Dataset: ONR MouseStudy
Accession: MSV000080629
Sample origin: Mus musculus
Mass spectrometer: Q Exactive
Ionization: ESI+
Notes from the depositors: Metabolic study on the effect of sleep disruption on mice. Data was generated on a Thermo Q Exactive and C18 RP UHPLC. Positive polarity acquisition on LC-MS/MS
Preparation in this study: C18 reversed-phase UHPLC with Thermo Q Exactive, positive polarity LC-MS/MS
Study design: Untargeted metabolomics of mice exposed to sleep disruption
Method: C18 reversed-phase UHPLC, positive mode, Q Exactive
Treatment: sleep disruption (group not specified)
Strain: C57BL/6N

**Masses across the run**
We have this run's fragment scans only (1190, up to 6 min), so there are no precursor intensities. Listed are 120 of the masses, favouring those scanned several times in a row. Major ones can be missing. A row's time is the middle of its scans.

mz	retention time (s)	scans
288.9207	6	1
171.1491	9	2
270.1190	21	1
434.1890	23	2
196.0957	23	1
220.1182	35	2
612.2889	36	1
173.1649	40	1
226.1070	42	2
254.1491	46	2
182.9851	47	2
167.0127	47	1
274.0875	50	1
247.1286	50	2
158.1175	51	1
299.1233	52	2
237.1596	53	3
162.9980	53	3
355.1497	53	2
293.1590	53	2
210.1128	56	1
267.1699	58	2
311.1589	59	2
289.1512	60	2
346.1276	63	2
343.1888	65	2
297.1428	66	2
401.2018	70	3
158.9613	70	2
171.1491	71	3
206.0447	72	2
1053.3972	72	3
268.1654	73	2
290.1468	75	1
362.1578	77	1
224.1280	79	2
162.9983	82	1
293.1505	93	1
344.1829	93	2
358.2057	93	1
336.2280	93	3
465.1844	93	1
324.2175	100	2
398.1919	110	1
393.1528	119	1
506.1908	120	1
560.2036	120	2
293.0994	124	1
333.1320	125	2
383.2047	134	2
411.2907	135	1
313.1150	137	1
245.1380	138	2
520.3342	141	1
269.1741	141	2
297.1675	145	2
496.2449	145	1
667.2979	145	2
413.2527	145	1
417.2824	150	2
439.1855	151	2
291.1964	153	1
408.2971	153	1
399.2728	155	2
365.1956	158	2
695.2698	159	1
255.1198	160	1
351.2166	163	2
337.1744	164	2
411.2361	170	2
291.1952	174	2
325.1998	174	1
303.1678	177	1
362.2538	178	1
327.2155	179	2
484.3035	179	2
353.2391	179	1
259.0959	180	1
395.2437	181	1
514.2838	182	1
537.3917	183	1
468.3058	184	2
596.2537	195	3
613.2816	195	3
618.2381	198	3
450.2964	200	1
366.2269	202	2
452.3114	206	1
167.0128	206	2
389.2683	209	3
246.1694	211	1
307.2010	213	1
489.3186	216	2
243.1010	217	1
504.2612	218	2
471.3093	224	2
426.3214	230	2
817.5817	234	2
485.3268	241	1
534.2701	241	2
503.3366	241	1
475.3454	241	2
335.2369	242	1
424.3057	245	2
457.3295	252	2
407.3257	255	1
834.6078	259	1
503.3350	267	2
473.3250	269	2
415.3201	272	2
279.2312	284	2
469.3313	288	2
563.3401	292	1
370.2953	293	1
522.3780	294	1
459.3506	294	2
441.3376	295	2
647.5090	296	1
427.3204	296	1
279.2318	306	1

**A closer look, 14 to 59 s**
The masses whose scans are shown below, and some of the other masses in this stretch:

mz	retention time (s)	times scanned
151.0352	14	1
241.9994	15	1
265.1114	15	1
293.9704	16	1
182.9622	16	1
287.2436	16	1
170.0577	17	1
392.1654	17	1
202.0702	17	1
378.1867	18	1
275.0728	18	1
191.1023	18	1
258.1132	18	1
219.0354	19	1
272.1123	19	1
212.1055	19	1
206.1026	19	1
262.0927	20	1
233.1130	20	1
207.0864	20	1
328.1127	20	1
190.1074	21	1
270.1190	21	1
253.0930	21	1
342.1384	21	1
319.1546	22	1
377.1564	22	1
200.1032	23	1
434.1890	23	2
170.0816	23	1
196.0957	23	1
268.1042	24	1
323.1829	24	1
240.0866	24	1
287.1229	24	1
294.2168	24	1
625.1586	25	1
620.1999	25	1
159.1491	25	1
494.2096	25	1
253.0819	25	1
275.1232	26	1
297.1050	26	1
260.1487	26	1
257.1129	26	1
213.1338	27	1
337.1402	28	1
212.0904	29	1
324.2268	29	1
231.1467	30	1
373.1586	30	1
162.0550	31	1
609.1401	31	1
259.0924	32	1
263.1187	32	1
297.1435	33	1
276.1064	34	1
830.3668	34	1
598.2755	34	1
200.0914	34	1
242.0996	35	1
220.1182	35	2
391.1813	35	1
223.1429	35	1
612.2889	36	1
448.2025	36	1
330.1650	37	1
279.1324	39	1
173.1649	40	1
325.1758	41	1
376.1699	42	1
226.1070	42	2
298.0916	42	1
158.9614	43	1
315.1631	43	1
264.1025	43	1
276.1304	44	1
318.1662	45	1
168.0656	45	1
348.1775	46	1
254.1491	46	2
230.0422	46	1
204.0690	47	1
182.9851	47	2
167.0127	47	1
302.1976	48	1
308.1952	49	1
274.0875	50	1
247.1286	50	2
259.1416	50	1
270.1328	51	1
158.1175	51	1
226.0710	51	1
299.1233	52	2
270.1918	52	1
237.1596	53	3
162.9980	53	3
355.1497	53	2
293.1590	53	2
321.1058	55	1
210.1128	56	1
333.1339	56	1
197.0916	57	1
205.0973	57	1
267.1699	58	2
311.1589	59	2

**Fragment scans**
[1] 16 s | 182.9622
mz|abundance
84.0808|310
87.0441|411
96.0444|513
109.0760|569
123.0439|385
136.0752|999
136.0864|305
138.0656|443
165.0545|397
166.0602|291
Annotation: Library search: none. Formula: undetermined.

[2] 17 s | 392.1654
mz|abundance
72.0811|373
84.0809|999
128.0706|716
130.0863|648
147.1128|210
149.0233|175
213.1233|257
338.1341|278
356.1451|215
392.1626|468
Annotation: C15H26N3O9+; most likely C15H25N3O9 as [M+H]+. No structure assigned. Class: Carboxylic acids and derivatives.
Peak formulas, by exact mass: 72.0811 C4H10N+ | 84.0809 C5H10N+ | 128.0706 C6H10NO2+ | 130.0863 C6H12NO2+ | 147.1128 C6H15N2O2+ | 149.0233 C8H5O3+ | 213.1233 C10H17N2O3+ loss of C5H9NO6 | 338.1341 C15H20N3O6+ loss of 3 H2O | 356.1451 C15H22N3O7+ loss of 2 H2O | 392.1626 C15H26N3O9+ precursor

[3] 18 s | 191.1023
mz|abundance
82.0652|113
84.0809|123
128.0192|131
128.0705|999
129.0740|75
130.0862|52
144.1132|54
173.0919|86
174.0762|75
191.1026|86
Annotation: The ion is C7H15N2O4+. Class: Carboxylic acids and derivatives.
Peak formulas, by exact mass: 82.0652 C5H8N+ loss of C2H7NO4 | 84.0809 C5H10N+ loss of C2H5NO4 | 128.0705 C6H10NO2+ loss of CH5NO2 | 130.0862 C6H12NO2+ loss of CH3NO2 | 173.0919 C7H13N2O3+ loss of H2O | 174.0762 C7H12NO4+ loss of NH3 | 191.1026 C7H15N2O4+ precursor

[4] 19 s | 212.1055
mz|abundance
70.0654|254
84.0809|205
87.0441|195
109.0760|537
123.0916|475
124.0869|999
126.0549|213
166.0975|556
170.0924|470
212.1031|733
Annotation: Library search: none. Formula: undetermined. Fragments with one fitting formula: 84.0809 C5H10N+, 70.0654 C4H8N+. Possible markers: 84.0809 (lysine or pipecolate immonium), 70.0654 (proline immonium).

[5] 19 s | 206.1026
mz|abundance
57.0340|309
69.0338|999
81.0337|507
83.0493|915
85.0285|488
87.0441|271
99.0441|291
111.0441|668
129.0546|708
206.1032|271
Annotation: C8H16NO5+; most likely C8H15NO5 as [M+H]+. No structure assigned. This scan alone may not settle the call.
Peak formulas, by exact mass: 57.0340 C3H5O+ loss of C5H11NO4 | 69.0338 C4H5O+ loss of C4H11NO4 | 81.0337 C5H5O+ | 83.0493 C5H7O+ loss of C3H9NO4 | 85.0285 C4H5O2+ loss of C4H11NO3 | 87.0441 C4H7O2+ loss of C4H9NO3 | 99.0441 C5H7O2+ loss of C3H9NO3 | 111.0441 C6H7O2+ | 129.0546 C6H9O3+ loss of C2H7NO2 | 206.1032 C8H16NO5+ precursor
Structure candidates for C8H15NO5 [M+H]+, most likely first: 1-Deoxy-N-acetylglucosamine, CC(=O)NC1COC(CO)C(O)C1O, p=5% | 2-(Acetylamino)-2,6-Dideoxy-Alpha-Galactopyranose, CC(=O)NC1C(O)OC(C)C(O)C1O, p=5% | 4-acetamido-4,6-dideoxy-galactose, CC(=O)NC1C(C)OC(O)C(O)C1O, p=5% | not listed, p=85%

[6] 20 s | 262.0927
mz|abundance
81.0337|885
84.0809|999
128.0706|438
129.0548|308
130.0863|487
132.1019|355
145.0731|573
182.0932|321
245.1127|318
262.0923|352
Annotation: C10H16NO7+; most likely C10H15NO7 as [M+H]+. No structure assigned.
Peak formulas, by exact mass: 81.0337 C5H5O+ loss of C5H11NO6 | 84.0809 C5H10N+ loss of C5H6O7 | 128.0706 C6H10NO2+ loss of C4H6O5 | 129.0548 C6H9O3+ loss of C4H7NO4 | 130.0863 C6H12NO2+ loss of C4H4O5 | 132.1019 C6H14NO2+ loss of C4H2O5 | 262.0923 C10H16NO7+ precursor

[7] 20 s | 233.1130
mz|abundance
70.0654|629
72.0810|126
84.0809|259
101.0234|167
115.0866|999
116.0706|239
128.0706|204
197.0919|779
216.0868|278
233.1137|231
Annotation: Tentatively N2-Succinyl-ornithine, NCCCC(NC(=O)CCC(=O)O)C(=O)O (C9H16N2O5, [M+H]+).
Peak formulas, by exact mass: 70.0654 C4H8N+ loss of C5H9NO5 | 72.0810 C4H10N+ loss of C5H7NO5 | 84.0809 C5H10N+ loss of C4H7NO5 | 101.0234 C4H5O3+ loss of C5H12N2O2 | 115.0866 C5H11N2O+ loss of C4H6O4 | 116.0706 C5H10NO2+ loss of C4H7NO3 | 128.0706 C6H10NO2+ loss of C3H7NO3 | 197.0919 C9H13N2O3+ loss of 2 H2O | 216.0868 C9H14NO5+ loss of NH3 | 233.1137 C9H17N2O5+ precursor
Structure candidates for C9H16N2O5 [M+H]+, most likely first: N2-Succinyl-ornithine, NCCCC(NC(=O)CCC(=O)O)C(=O)O, p=64% | not listed, p=36%

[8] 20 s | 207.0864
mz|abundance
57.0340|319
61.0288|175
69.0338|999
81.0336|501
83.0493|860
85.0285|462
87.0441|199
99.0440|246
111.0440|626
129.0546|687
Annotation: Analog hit: Arabino-2-deoxyhexose | OCC1OC(O)CC(O)C1O | [M+H]+ | delta +42.0106 | +C2H2O. Formula C8H14O6, [M+H]+. Most simply an acetyl group added, position undetermined. The link is tentative.
Peak formulas, by exact mass: 57.0340 C3H5O+ loss of C5H10O5 | 61.0288 C2H5O2+ loss of C6H10O4 | 69.0338 C4H5O+ loss of C4H10O5 | 81.0336 C5H5O+ | 83.0493 C5H7O+ loss of C3H8O5 | 85.0285 C4H5O2+ loss of C4H10O4 | 87.0441 C4H7O2+ loss of C4H8O4 | 99.0440 C5H7O2+ loss of C3H8O4 | 111.0440 C6H7O2+ | 129.0546 C6H9O3+ loss of C2H6O3

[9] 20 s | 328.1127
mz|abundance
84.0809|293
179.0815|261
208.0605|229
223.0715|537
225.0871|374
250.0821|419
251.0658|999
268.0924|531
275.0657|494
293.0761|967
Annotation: Reads as metal adduct ion.

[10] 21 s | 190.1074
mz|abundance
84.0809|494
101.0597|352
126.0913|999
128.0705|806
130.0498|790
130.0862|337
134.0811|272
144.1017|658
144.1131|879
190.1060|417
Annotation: The ion is C8H16NO4+. This scan alone may not settle the call.
Peak formulas, by exact mass: 84.0809 C5H10N+ loss of C3H6O4 | 101.0597 C5H9O2+ loss of C3H7NO2 | 126.0913 C7H12NO+ loss of CH2O2 + H2O | 128.0705 C6H10NO2+ loss of C2H6O2 | 130.0498 C5H8NO3+ loss of C3H8O | 130.0862 C6H12NO2+ loss of C2H4O2 | 134.0811 C5H12NO3+ loss of C3H4O | 144.1017 C7H14NO2+ loss of CH2O2 | 190.1060 C8H16NO4+ precursor

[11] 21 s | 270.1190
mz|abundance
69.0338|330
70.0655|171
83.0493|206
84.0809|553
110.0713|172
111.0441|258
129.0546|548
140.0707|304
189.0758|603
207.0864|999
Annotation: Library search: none. Candidate ion formulas, none certain: C9H20NO8+, score 0.18. Fragments with one fitting formula: 70.0655 C4H8N+, 69.0338 C4H5O+. Possible markers: 70.0655 (proline immonium).

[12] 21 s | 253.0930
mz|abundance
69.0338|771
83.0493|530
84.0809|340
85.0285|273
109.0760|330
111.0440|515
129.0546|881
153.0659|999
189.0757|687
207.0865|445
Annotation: C10H13N4O4+; most likely C10H12N4O4 as [M+H]+. No structure assigned. This scan alone may not settle the call.
Peak formulas, by exact mass: 69.0338 C4H5O+ loss of C6H8N4O3 | 83.0493 C5H7O+ loss of C5H6N4O3 | 84.0809 C5H10N+ loss of C5H3N3O4 | 85.0285 C4H5O2+ loss of C6H8N4O2 | 109.0760 C6H9N2+ loss of C4H4N2O4 | 111.0440 C6H7O2+ loss of C4H6N4O2 | 129.0546 C6H9O3+ loss of C4H4N4O | 153.0659 C7H9N2O2+ loss of C3H4N2O2 | 207.0865 C9H11N4O2+ loss of CH2O2
Structure candidates for C10H12N4O4 [M+H]+, most likely first: Deoxyinosine, O=c1[nH]cnc2c1ncn2C1CC(O)C(CO)O1, p=15% | O=c1[nH]cnc2c1ncn2C1COC(CO)C1O, p=3% | not listed, p=82%

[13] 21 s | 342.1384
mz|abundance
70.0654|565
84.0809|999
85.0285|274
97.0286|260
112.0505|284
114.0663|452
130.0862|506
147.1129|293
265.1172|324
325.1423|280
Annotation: C12H24NO10+; most likely C12H23NO10 as [M+H]+. No structure assigned. This scan alone may not settle the call.
Peak formulas, by exact mass: 70.0654 C4H8N+ | 84.0809 C5H10N+ | 85.0285 C4H5O2+ | 97.0286 C5H5O2+ | 130.0862 C6H12NO2+
Structure candidates for C12H23NO10 [M+H]+, most likely first: Trehalosamine, NC1C(OC2OC(CO)C(O)C(O)C2O)OC(CO)C(O)C1O, p=6% | NC1C(O)C(CO)OC(OC2C(O)OC(CO)C(O)C2O)C1O, p=3% | NC1C(OC2(CO)OC(CO)C(O)C2O)OC(CO)C(O)C1O, p=3% | not listed, p=88%

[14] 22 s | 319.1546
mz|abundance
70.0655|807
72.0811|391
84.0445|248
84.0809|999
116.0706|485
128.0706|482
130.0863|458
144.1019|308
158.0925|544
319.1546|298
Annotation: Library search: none. Formula: undetermined. Fragments with one fitting formula: 116.0706 C5H10NO2+, 84.0809 C5H10N+, 84.0445 C4H6NO+, 72.0811 C4H10N+, 70.0655 C4H8N+. Possible markers: 84.0809 (lysine or pipecolate immonium), 84.0445 (glutamate or glutamine fragment), 70.0655 (proline immonium).

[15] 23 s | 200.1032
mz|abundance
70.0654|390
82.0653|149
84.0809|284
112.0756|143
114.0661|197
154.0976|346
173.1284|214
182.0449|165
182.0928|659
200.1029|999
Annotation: C8H14N3O3+; most likely C8H13N3O3 as [M+H]+. No structure assigned.
Peak formulas, by exact mass: 70.0654 C4H8N+ loss of C4H6N2O3 | 82.0653 C5H8N+ loss of C3H6N2O3 | 84.0809 C5H10N+ loss of C3H4N2O3 | 112.0756 C6H10NO+ loss of C2H4N2O2 | 114.0661 C4H8N3O+ loss of C4H6O2 | 154.0976 C7H12N3O+ loss of CH2O2 | 182.0928 C8H12N3O2+ loss of H2O | 200.1029 C8H14N3O3+ precursor

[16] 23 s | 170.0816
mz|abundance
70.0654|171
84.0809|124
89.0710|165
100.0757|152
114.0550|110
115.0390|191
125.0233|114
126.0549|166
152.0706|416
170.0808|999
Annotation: Comes out with scan 5, and the two masses fit one molecule, C8H15NO5, as [M+H]+ there and [M+H-2H2O]+ here. The ion is then C8H12NO3+.
Peak formulas, by exact mass: 70.0654 C4H8N+ loss of C4H4O3 | 84.0809 C5H10N+ loss of C3H2O3 | 100.0757 C5H10NO+ loss of C3H2O2 | 114.0550 C5H8NO2+ loss of C3H4O | 115.0390 C5H7O3+ loss of C3H5N | 125.0233 C6H5O3+ loss of C2H7N | 126.0549 C6H8NO2+ loss of C2H4O | 152.0706 C8H10NO2+ loss of H2O | 170.0808 C8H12NO3+ precursor

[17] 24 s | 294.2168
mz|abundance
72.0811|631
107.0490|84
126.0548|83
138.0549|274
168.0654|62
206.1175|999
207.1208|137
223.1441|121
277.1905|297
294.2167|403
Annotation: Level 3: related to the [M+H]+ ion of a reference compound, NCCCCNCCCNC(=O)C=Cc1ccccc1, with +H2O (+18.0106 Da). Ion formula C16H28N3O2+. The link is tentative.
Peak formulas, by exact mass: 72.0811 C4H10N+ | 206.1175 C12H16NO2+ loss of C4H12N2 | 223.1441 C12H19N2O2+ loss of C4H9N | 277.1905 C16H25N2O2+ loss of NH3 | 294.2167 C16H28N3O2+ precursor

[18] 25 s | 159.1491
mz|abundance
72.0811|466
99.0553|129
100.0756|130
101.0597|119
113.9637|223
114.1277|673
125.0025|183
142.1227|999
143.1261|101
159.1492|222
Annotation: C8H19N2O+; most likely C8H18N2O as [M+H]+. No structure assigned.
Peak formulas, by exact mass: 72.0811 C4H10N+ loss of C4H9NO | 100.0756 C5H10NO+ loss of C3H9N | 114.1277 C7H16N+ loss of CH3NO | 142.1227 C8H16NO+ loss of NH3 | 159.1492 C8H19N2O+ precursor

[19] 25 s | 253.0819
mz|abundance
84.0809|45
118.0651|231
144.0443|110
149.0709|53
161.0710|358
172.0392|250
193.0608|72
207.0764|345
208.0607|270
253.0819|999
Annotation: C11H13N2O5+; most likely C11H12N2O5 as [M+H]+. No structure assigned.
Peak formulas, by exact mass: 84.0809 C5H10N+ loss of C6H3NO5 | 118.0651 C8H8N+ loss of C3H5NO5 | 144.0443 C9H6NO+ loss of C2H7NO4 | 149.0709 C8H9N2O+ loss of C3H4O4 | 161.0710 C9H9N2O+ loss of C2H4O4 | 172.0392 C10H6NO2+ | 193.0608 C9H9N2O3+ loss of C2H4O2 | 207.0764 C10H11N2O3+ loss of CH2O2 | 208.0607 C10H10NO4+ loss of CH3NO | 253.0819 C11H13N2O5+ precursor
Structure candidates for C11H12N2O5 [M+H]+, most likely first: 2-[(2-aminobenzoyl)amino]butanedioic acid, Nc1ccccc1C(=O)NC(CC(=O)O)C(=O)O, p=10% | not listed, p=90%

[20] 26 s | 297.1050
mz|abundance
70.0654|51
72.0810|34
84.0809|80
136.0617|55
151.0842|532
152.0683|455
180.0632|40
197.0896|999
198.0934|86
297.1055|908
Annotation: C11H18N2NaO6+; most likely C11H18N2O6 as [M+Na]+. No structure assigned. Class: Carboxylic acids and derivatives.
Peak formulas, by exact mass: 70.0654 C4H8N+ | 84.0809 C5H10N+ | 151.0842 C6H12N2NaO+ loss of C5H6O5 | 152.0683 C6H11NNaO2+ loss of C5H7NO4 | 180.0632 C7H11NNaO3+ loss of C4H7NO3 | 197.0896 C7H14N2NaO3+ loss of C4H4O3 | 297.1055 C11H18N2NaO6+ precursor
Structure candidates for C11H18N2O6 [M+Na]+, most likely first: CC(=O)NCCCC(NC(=O)CCC(=O)O)C(=O)O (in silico), p=12% | not listed, p=88%

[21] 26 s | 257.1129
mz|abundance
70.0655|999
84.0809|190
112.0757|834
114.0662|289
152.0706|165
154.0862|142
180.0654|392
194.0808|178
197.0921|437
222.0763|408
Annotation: The ion is C11H17N2O5+. Class: Carboxylic acids and derivatives.
Peak formulas, by exact mass: 70.0655 C4H8N+ loss of C7H9NO5 | 84.0809 C5H10N+ loss of C6H7NO5 | 112.0757 C6H10NO+ loss of C5H7NO4 | 152.0706 C8H10NO2+ loss of C3H7NO3 | 154.0862 C8H12NO2+ loss of C3H5NO3 | 180.0654 C9H10NO3+ loss of C2H7NO2 | 194.0808 C10H12NO3+ loss of CH5NO2 | 197.0921 C9H13N2O3+ loss of C2H4O2 | 222.0763 C11H12NO4+ loss of H2O + NH3

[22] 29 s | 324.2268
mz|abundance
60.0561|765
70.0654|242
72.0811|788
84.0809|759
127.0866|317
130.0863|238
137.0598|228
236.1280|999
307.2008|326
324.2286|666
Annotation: C17H30N3O3+; most likely C17H29N3O3 as [M+H]+. No structure assigned.
Peak formulas, by exact mass: 70.0654 C4H8N+ | 72.0811 C4H10N+ | 84.0809 C5H10N+ | 127.0866 C6H11N2O+ loss of C11H19NO2 | 130.0863 C6H12NO2+ loss of C11H18N2O | 137.0598 C8H9O2+ loss of C9H21N3O | 236.1280 C13H18NO3+ loss of C4H12N2 | 307.2008 C17H27N2O3+ loss of NH3 | 324.2286 C17H30N3O3+ precursor

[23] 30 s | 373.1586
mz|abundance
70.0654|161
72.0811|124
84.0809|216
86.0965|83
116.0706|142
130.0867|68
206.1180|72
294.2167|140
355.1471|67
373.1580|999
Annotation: C14H26N2NaO8+; most likely C14H26N2O8 as [M+Na]+. No structure assigned. Another ion of the same compound would help confirm this.
Peak formulas, by exact mass: 70.0654 C4H8N+ | 72.0811 C4H10N+ | 84.0809 C5H10N+ | 86.0965 C5H12N+ | 116.0706 C5H10NO2+ | 130.0867 C6H12NO2+ | 206.1180 C12H16NO2+ | 355.1471 C14H24N2NaO7+ loss of H2O | 373.1580 C14H26N2NaO8+ precursor

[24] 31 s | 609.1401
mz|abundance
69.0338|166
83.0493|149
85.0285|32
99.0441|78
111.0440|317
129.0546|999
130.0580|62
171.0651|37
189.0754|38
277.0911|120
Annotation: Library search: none. Candidate ion formulas, none certain: C22H29N2O18+, score 0.15. Fragments with one fitting formula: 69.0338 C4H5O+.

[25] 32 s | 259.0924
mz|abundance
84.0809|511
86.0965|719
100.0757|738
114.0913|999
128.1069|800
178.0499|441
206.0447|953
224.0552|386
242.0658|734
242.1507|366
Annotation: The ion is C10H15N2O6+.
Peak formulas, by exact mass: 84.0809 C5H10N+ loss of C5H5NO6 | 86.0965 C5H12N+ loss of C5H3NO6 | 100.0757 C5H10NO+ loss of C5H5NO5 | 114.0913 C6H12NO+ loss of C4H3NO5 | 128.1069 C7H14NO+ loss of C3HNO5 | 178.0499 C9H8NO3+ | 206.0447 C10H8NO4+ loss of 2 H2O + NH3 | 224.0552 C10H10NO5+ loss of H2O + NH3 | 242.0658 C10H12NO6+ loss of NH3

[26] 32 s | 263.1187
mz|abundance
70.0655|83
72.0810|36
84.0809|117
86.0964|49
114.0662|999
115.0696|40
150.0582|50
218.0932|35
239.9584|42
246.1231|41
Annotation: Tentatively CSCCC(NC(=O)CN(C)C(=N)N)C(=O)O or a related isomer (C9H18N4O3S, [M+H]+). This scan alone may not settle the call.
Peak formulas, by exact mass: 70.0655 C4H8N+ loss of C5H11N3O3S | 84.0809 C5H10N+ loss of C4H9N3O3S | 86.0964 C5H12N+ loss of C4H7N3O3S | 114.0662 C4H8N3O+ loss of C5H11NO2S | 150.0582 C5H12NO2S+ loss of C4H7N3O

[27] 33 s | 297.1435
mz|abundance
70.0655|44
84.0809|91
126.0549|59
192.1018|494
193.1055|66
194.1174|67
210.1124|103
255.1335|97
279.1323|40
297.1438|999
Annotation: C14H21N2O5+; most likely C14H20N2O5 as [M+H]+. No structure assigned. Class: Carboxylic acids and derivatives.
Peak formulas, by exact mass: 70.0655 C4H8N+ | 84.0809 C5H10N+ | 126.0549 C6H8NO2+ loss of C8H13NO3 | 192.1018 C11H14NO2+ loss of C3H7NO3 | 194.1174 C11H16NO2+ loss of C3H5NO3 | 210.1124 C11H16NO3+ loss of C3H5NO2 | 255.1335 C12H19N2O4+ loss of C2H2O | 279.1323 C14H19N2O4+ loss of H2O | 297.1438 C14H21N2O5+ precursor
Structure candidates for C14H20N2O5 [M+H]+, most likely first: CC(=O)NC(CCCCn1cc(O)c(=O)cc1C)C(=O)O (in silico), p=7% | CC(=O)NC(CCCCn1ccc(=O)c(O)c1C)C(=O)O (in silico), p=5% | CC(=O)NC(CCCCNCC(=O)c1ccco1)C(=O)O (in silico), p=4% | not listed, p=84%

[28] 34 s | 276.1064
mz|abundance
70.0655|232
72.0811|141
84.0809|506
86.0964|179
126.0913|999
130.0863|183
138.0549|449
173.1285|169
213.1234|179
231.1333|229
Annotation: The ion is C11H18NO7+.
Peak formulas, by exact mass: 70.0655 C4H8N+ | 72.0811 C4H10N+ | 84.0809 C5H10N+ loss of C6H8O7 | 86.0964 C5H12N+ loss of C6H6O7 | 126.0913 C7H12NO+ loss of C4H6O6 | 130.0863 C6H12NO2+ loss of C5H6O5 | 138.0549 C7H8NO2+ loss of C4H10O5
Structure candidates, most likely first: N-Acetylmuramic Acid, CC(=O)NC1C(O)OC(CO)C(O)C1OC(C)C(=O)O as [M+H-H2O]+, p=28% | CC(O)=NC1C2OCC(O2)C(O)C1OC(C)C(=O)O as [M+H]+, p=25% | C=CC(=O)N(C(C)=O)C1C(O)OC(CO)C(O)C1O as [M+H]+, p=23% | not listed, p=24%

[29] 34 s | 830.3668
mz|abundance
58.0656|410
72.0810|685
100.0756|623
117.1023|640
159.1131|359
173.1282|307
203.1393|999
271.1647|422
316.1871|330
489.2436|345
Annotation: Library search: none. Formula: undetermined. Fragments with one fitting formula: 117.1023 C5H13N2O+, 72.0810 C4H10N+, 58.0656 C3H8N+.

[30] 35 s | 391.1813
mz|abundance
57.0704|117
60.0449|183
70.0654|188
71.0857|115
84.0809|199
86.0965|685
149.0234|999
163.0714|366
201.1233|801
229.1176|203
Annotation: C15H27N4O8+; most likely C15H26N4O8 as [M+H]+. No structure assigned. Class: Polypeptides. This scan alone may not settle the call.
Peak formulas, by exact mass: 57.0704 C4H9+ | 60.0449 C2H6NO+ | 70.0654 C4H8N+ | 71.0857 C5H11+ | 84.0809 C5H10N+ | 86.0965 C5H12N+ | 149.0234 C8H5O3+ | 163.0714 C5H11N2O4+ | 201.1233 C9H17N2O3+ loss of C6H10N2O5 | 229.1176 C10H17N2O4+ loss of C5H10N2O4
Structure candidates for C15H26N4O8 [M+H]+, most likely first: CC(C)C(NC(=O)C(CC(=O)O)NC(=O)CN)C(=O)NC(C(=O)O)C(C)O (in silico), p=12% | not listed, p=88%

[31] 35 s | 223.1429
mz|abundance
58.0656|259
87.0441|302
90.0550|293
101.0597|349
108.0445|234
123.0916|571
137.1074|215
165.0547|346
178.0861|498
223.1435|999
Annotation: The ion is C12H19N2O2+.
Peak formulas, by exact mass: 58.0656 C3H8N+ loss of C9H11NO2 | 87.0441 C4H7O2+ loss of C8H12N2 | 90.0550 C3H8NO2+ loss of C9H11N | 101.0597 C5H9O2+ loss of C7H10N2 | 108.0445 C6H6NO+ loss of C6H13NO | 123.0916 C7H11N2+ loss of C5H8O2 | 137.1074 C8H13N2+ loss of C4H6O2 | 178.0861 C10H12NO2+ loss of C2H7N | 223.1435 C12H19N2O2+ precursor

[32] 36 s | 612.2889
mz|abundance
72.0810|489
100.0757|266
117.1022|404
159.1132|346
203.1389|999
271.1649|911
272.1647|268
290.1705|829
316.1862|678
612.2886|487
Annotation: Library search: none. Formula: undetermined. Fragments with one fitting formula: 117.1022 C5H13N2O+, 72.0810 C4H10N+.

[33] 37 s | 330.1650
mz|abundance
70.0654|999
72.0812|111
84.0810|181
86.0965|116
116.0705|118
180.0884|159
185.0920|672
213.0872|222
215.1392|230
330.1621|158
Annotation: C14H24N3O6+; most likely C14H23N3O6 as [M+H]+. No structure assigned.
Peak formulas, by exact mass: 70.0654 C4H8N+ | 72.0812 C4H10N+ | 84.0810 C5H10N+ | 86.0965 C5H12N+ | 116.0705 C5H10NO2+ | 180.0884 C9H12N2O2+• | 185.0920 C8H13N2O3+ loss of C6H11NO3 | 213.0872 C9H13N2O4+ loss of C5H11NO2 | 215.1392 C10H19N2O3+ loss of C4H5NO3 | 330.1621 C14H24N3O6+ precursor

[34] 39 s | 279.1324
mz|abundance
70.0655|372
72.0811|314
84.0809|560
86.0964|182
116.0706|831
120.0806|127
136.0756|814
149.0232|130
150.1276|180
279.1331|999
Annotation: C14H19N2O4+; most likely C14H18N2O4 as [M+H]+. No structure assigned.
Peak formulas, by exact mass: 70.0655 C4H8N+ | 72.0811 C4H10N+ | 84.0809 C5H10N+ loss of C9H9NO4 | 86.0964 C5H12N+ loss of C9H7NO4 | 116.0706 C5H10NO2+ loss of C9H9NO2 | 120.0806 C8H10N+ loss of C6H9NO4 | 136.0756 C8H10NO+ loss of C6H9NO3 | 149.0232 C8H5O3+ loss of C6H14N2O | 150.1276 C10H16N+ loss of C4H3NO4 | 279.1331 C14H19N2O4+ precursor
Structure candidates for C14H18N2O4 [M+H]+, most likely first: tyrosyl-proline, NC(Cc1ccc(O)cc1)C(=O)N1CCCC1C(=O)O, p=10% | not listed, p=90%

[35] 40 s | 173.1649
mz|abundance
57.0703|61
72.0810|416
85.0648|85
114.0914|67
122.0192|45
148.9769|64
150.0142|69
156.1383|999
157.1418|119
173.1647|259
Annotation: C9H21N2O+; most likely C9H20N2O as [M+H]+. No structure assigned. Class: Carboximidic acids and derivatives.
Peak formulas, by exact mass: 57.0703 C4H9+ loss of C5H12N2O | 72.0810 C4H10N+ loss of C5H11NO | 85.0648 C5H9O+ loss of C4H12N2 | 114.0914 C6H12NO+ loss of C3H9N | 156.1383 C9H18NO+ loss of NH3 | 173.1647 C9H21N2O+ precursor

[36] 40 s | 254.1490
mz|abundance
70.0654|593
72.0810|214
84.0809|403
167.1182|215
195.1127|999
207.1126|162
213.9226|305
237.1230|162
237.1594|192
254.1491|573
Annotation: Tentative composition C12H20N3O3+.
Peak formulas, by exact mass: 70.0654 C4H8N+ loss of C8H12N2O3 | 72.0810 C4H10N+ loss of C8H10N2O3 | 84.0809 C5H10N+ loss of C7H10N2O3 | 167.1182 C9H15N2O+ loss of C3H5NO2 | 195.1127 C10H15N2O2+ loss of C2H5NO | 207.1126 C11H15N2O2+ loss of CH5NO | 237.1230 C12H17N2O3+ loss of NH3 | 254.1491 C12H20N3O3+ precursor

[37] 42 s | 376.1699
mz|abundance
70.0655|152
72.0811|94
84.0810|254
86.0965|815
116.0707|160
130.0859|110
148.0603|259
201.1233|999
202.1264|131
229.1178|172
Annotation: C15H26N3O8+; most likely C15H25N3O8 as [M+H]+. No structure assigned.
Peak formulas, by exact mass: 70.0655 C4H8N+ | 72.0811 C4H10N+ | 84.0810 C5H10N+ | 86.0965 C5H12N+ | 116.0707 C5H10NO2+ | 130.0859 C6H12NO2+ | 148.0603 C5H10NO4+ | 201.1233 C9H17N2O3+ loss of C6H9NO5 | 229.1178 C10H17N2O4+ loss of C5H9NO4
Structure candidates for C15H25N3O8 [M+H]+, most likely first: Asp-Ile-Glu, CCC(C)C(NC(=O)C(N)CC(=O)O)C(=O)NC(CCC(=O)O)C(=O)O, p=7% | Asp-Leu-Glu, CC(C)CC(NC(=O)C(N)CC(=O)O)C(=O)NC(CCC(=O)O)C(=O)O, p=5% | not listed, p=88%

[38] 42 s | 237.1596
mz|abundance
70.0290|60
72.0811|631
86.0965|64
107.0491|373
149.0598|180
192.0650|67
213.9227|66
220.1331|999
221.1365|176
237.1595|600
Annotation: The ion is C13H21N2O2+.
Peak formulas, by exact mass: 70.0290 C3H4NO+ loss of C10H17NO | 72.0811 C4H10N+ loss of C9H11NO2 | 86.0965 C5H12N+ loss of C8H9NO2 | 107.0491 C7H7O+ loss of C6H14N2O | 149.0598 C9H9O2+ loss of C4H12N2 | 220.1331 C13H18NO2+ loss of NH3 | 237.1595 C13H21N2O2+ precursor

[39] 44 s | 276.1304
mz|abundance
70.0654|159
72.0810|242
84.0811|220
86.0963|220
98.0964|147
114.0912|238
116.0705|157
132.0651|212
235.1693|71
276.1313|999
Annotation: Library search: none. Formula: undetermined. Fragments with one fitting formula: 132.0651 C5H10NO3+, 116.0705 C5H10NO2+, 98.0964 C6H12N+, 86.0963 C5H12N+, 84.0811 C5H10N+, 72.0810 C4H10N+, 70.0654 C4H8N+. Possible markers: 86.0963 (leucine or isoleucine immonium), 84.0811 (lysine or pipecolate immonium), 70.0654 (proline immonium).

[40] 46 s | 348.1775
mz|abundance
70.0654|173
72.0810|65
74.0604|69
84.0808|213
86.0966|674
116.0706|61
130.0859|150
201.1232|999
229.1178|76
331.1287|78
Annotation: C14H26N3O7+; most likely C14H25N3O7 as [M+H]+. No structure assigned.
Peak formulas, by exact mass: 70.0654 C4H8N+ | 72.0810 C4H10N+ | 74.0604 C3H8NO+ | 84.0808 C5H10N+ | 86.0966 C5H12N+ | 116.0706 C5H10NO2+ | 130.0859 C6H12NO2+ | 201.1232 C9H17N2O3+ loss of C5H9NO4 | 229.1178 C10H17N2O4+ loss of C4H9NO3
Structure candidates for C14H25N3O7 [M+H]+, most likely first: Asp-Leu-Thr, CC(C)CC(NC(=O)C(N)CC(=O)O)C(=O)NC(C(=O)O)C(C)O, p=19% | Asp-Ile-Thr, CCC(C)C(NC(=O)C(N)CC(=O)O)C(=O)NC(C(=O)O)C(C)O, p=13% | not listed, p=68%

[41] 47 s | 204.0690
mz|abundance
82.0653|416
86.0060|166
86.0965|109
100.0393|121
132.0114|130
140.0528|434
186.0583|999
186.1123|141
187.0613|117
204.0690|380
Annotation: The ion is C8H14NO3S+. Class: Carboxylic acids and derivatives.
Peak formulas, by exact mass: 82.0653 C5H8N+ loss of C3H6O3S | 86.0060 C3H4NS+ loss of C5H10O3 | 86.0965 C5H12N+ loss of C3H2O3S | 100.0393 C4H6NO2+ loss of C4H8OS | 132.0114 C4H6NO2S+ loss of C4H8O | 140.0528 C7H10NS+ loss of CH2O2 + H2O | 186.0583 C8H12NO2S+ loss of H2O | 204.0690 C8H14NO3S+ precursor

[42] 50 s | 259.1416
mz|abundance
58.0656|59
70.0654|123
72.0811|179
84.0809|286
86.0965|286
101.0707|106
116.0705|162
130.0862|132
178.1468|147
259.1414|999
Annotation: C13H20N2NaO2+; most likely C13H20N2O2 as [M+Na]+. No structure assigned. Another ion of the same compound would help confirm this.
Peak formulas, by exact mass: 58.0656 C3H8N+ | 70.0654 C4H8N+ loss of C9H12NNaO2 | 72.0811 C4H10N+ loss of C9H10NNaO2 | 84.0809 C5H10N+ loss of C8H10NNaO2 | 86.0965 C5H12N+ loss of C8H8NNaO2 | 101.0707 C4H9N2O+ loss of C9H11NaO | 116.0705 C5H10NO2+ loss of C8H10NNa | 130.0862 C6H12NO2+ loss of C7H8NNa | 178.1468 C11H18N2+• | 259.1414 C13H20N2NaO2+ precursor

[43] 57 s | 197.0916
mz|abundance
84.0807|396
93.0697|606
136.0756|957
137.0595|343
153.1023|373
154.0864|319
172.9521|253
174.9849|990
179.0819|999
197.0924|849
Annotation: C9H13N2O3+; most likely C9H12N2O3 as [M+H]+. No structure assigned.
Peak formulas, by exact mass: 84.0807 C5H10N+ loss of C4H3NO3 | 93.0697 C7H9+ loss of C2H4N2O3 | 136.0756 C8H10NO+ loss of CH3NO2 | 137.0595 C8H9O2+ loss of CH4N2O | 153.1023 C8H13N2O+ loss of CO2 | 154.0864 C8H12NO2+ loss of HNCO | 179.0819 C9H11N2O2+ loss of H2O | 197.0924 C9H13N2O3+ precursor

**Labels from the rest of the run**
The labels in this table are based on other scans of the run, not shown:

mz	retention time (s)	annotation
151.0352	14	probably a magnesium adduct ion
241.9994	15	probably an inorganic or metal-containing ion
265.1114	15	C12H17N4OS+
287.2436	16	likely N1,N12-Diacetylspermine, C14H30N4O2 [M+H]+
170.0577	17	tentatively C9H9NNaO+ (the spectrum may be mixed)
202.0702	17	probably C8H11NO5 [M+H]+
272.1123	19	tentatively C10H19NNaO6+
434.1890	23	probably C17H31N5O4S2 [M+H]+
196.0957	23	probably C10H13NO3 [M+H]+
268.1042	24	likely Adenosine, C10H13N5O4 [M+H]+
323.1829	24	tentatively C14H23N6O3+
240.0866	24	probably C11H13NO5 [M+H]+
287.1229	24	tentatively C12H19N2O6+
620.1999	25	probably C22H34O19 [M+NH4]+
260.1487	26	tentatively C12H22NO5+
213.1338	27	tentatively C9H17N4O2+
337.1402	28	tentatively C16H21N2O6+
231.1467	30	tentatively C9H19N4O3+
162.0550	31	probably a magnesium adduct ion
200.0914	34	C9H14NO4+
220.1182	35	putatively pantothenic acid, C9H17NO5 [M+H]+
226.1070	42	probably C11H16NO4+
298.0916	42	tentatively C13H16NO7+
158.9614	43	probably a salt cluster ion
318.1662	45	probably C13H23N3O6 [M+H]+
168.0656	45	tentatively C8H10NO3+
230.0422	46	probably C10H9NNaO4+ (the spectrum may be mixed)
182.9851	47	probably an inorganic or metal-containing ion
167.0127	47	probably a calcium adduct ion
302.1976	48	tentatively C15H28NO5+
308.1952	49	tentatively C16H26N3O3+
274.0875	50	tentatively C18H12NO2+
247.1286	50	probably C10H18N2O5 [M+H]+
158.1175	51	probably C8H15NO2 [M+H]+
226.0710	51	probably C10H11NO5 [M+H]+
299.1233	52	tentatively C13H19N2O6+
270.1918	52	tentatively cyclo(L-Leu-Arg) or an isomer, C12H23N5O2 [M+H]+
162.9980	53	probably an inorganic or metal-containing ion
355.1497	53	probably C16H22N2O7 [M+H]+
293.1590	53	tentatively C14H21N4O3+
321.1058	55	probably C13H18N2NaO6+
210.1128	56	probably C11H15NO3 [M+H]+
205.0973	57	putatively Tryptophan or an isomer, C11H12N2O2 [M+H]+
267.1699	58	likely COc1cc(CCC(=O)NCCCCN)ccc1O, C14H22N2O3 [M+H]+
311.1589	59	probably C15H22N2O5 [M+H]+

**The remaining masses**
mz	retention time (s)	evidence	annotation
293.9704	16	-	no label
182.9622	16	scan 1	no label
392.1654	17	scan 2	probably C15H25N3O9 [M+H]+
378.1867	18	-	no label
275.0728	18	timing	probably [M+Na]+ of the molecule that gives 253.0930 (C10H12N4O4)
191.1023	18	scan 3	C7H15N2O4+
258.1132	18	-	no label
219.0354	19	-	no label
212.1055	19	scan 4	no label
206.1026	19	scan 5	probably C8H15NO5 [M+H]+
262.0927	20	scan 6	probably C10H15NO7 [M+H]+
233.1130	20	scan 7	tentatively N2-Succinyl-ornithine, C9H16N2O5 [M+H]+
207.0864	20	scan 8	probably C8H14O6 [M+H]+
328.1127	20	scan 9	probably a metal adduct ion
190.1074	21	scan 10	probably C8H16NO4+
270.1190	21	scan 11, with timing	probably [M+NH4]+ of the molecule that gives 253.0930 (C10H12N4O4)
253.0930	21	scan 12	probably C10H12N4O4 [M+H]+
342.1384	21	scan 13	probably C12H23NO10 [M+H]+
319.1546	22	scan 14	no label
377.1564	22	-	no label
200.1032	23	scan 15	probably C8H13N3O3 [M+H]+
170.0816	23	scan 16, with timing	probably [M+H-2H2O]+ of the molecule that gives 206.1026 (C8H15NO5)
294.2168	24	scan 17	C16H28N3O2+
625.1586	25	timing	probably [M+Na]+ of the molecule that gives 620.1999 (C22H34O19)
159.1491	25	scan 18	probably C8H18N2O [M+H]+
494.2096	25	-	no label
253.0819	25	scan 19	probably C11H12N2O5 [M+H]+
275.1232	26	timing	probably [M+H]+ of the molecule that gives 297.1050 (C11H18N2O6)
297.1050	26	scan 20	probably C11H18N2O6 [M+Na]+
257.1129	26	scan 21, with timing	probably [M+NH4]+ of the molecule that gives 240.0866 (C11H13NO5)
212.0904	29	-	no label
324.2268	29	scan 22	probably C17H29N3O3 [M+H]+
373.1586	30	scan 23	probably C14H26N2O8 [M+Na]+
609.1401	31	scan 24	no label
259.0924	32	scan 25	C10H15N2O6+
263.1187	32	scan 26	tentatively CSCCC(NC(=O)CN(C)C(=N)N)C(=O)O or an isomer, C9H18N4O3S [M+H]+
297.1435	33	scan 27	probably C14H20N2O5 [M+H]+
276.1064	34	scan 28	C11H18NO7+
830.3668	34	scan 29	no label
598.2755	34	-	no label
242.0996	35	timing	probably [M+Na]+ of the molecule that gives 220.1182 (putatively pantothenic acid)
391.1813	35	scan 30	probably C15H26N4O8 [M+H]+
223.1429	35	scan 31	C12H19N2O2+
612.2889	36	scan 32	no label
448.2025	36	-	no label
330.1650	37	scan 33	probably C14H23N3O6 [M+H]+
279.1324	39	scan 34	probably C14H18N2O4 [M+H]+
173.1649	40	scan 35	probably C9H20N2O [M+H]+
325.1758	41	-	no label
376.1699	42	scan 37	probably C15H25N3O8 [M+H]+
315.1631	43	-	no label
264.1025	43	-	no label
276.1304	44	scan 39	no label
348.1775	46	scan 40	probably C14H25N3O7 [M+H]+
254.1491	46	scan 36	tentatively C12H20N3O3+
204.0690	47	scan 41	C8H14NO3S+
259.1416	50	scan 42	probably C13H20N2O2 [M+Na]+
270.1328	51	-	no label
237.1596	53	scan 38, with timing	probably [M+H]+ of the molecule that gives 259.1416 (C13H20N2O2)
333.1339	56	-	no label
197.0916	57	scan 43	probably C9H12N2O3 [M+H]+

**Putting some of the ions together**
- At 19 s, 2 masses probably come from one molecule, C8H15NO5: 206.1026 [M+H]+ and 170.0816 [M+H-2H2O]+.
- At 21 s, 3 masses probably come from one molecule, C10H12N4O4: 253.0930 [M+H]+, 275.0728 [M+Na]+ and 270.1190 [M+NH4]+.
- At 24 s, 2 masses probably come from one molecule, C11H13NO5: 240.0866 [M+H]+ and 257.1129 [M+NH4]+.
- At 25 s, 2 masses probably come from one molecule, C22H34O19: 620.1999 [M+NH4]+ and 625.1586 [M+Na]+.
- At 26 s, 2 masses probably come from one molecule, C11H18N2O6: 297.1050 [M+Na]+ and 275.1232 [M+H]+.
- At 35 s, 2 masses probably come from one molecule, putatively pantothenic acid (C9H17NO5): 220.1182 [M+H]+ and 242.0996 [M+Na]+.
- At 50 s, 2 masses probably come from one molecule, C13H20N2O2: 259.1416 [M+Na]+ and 237.1596 [M+H]+.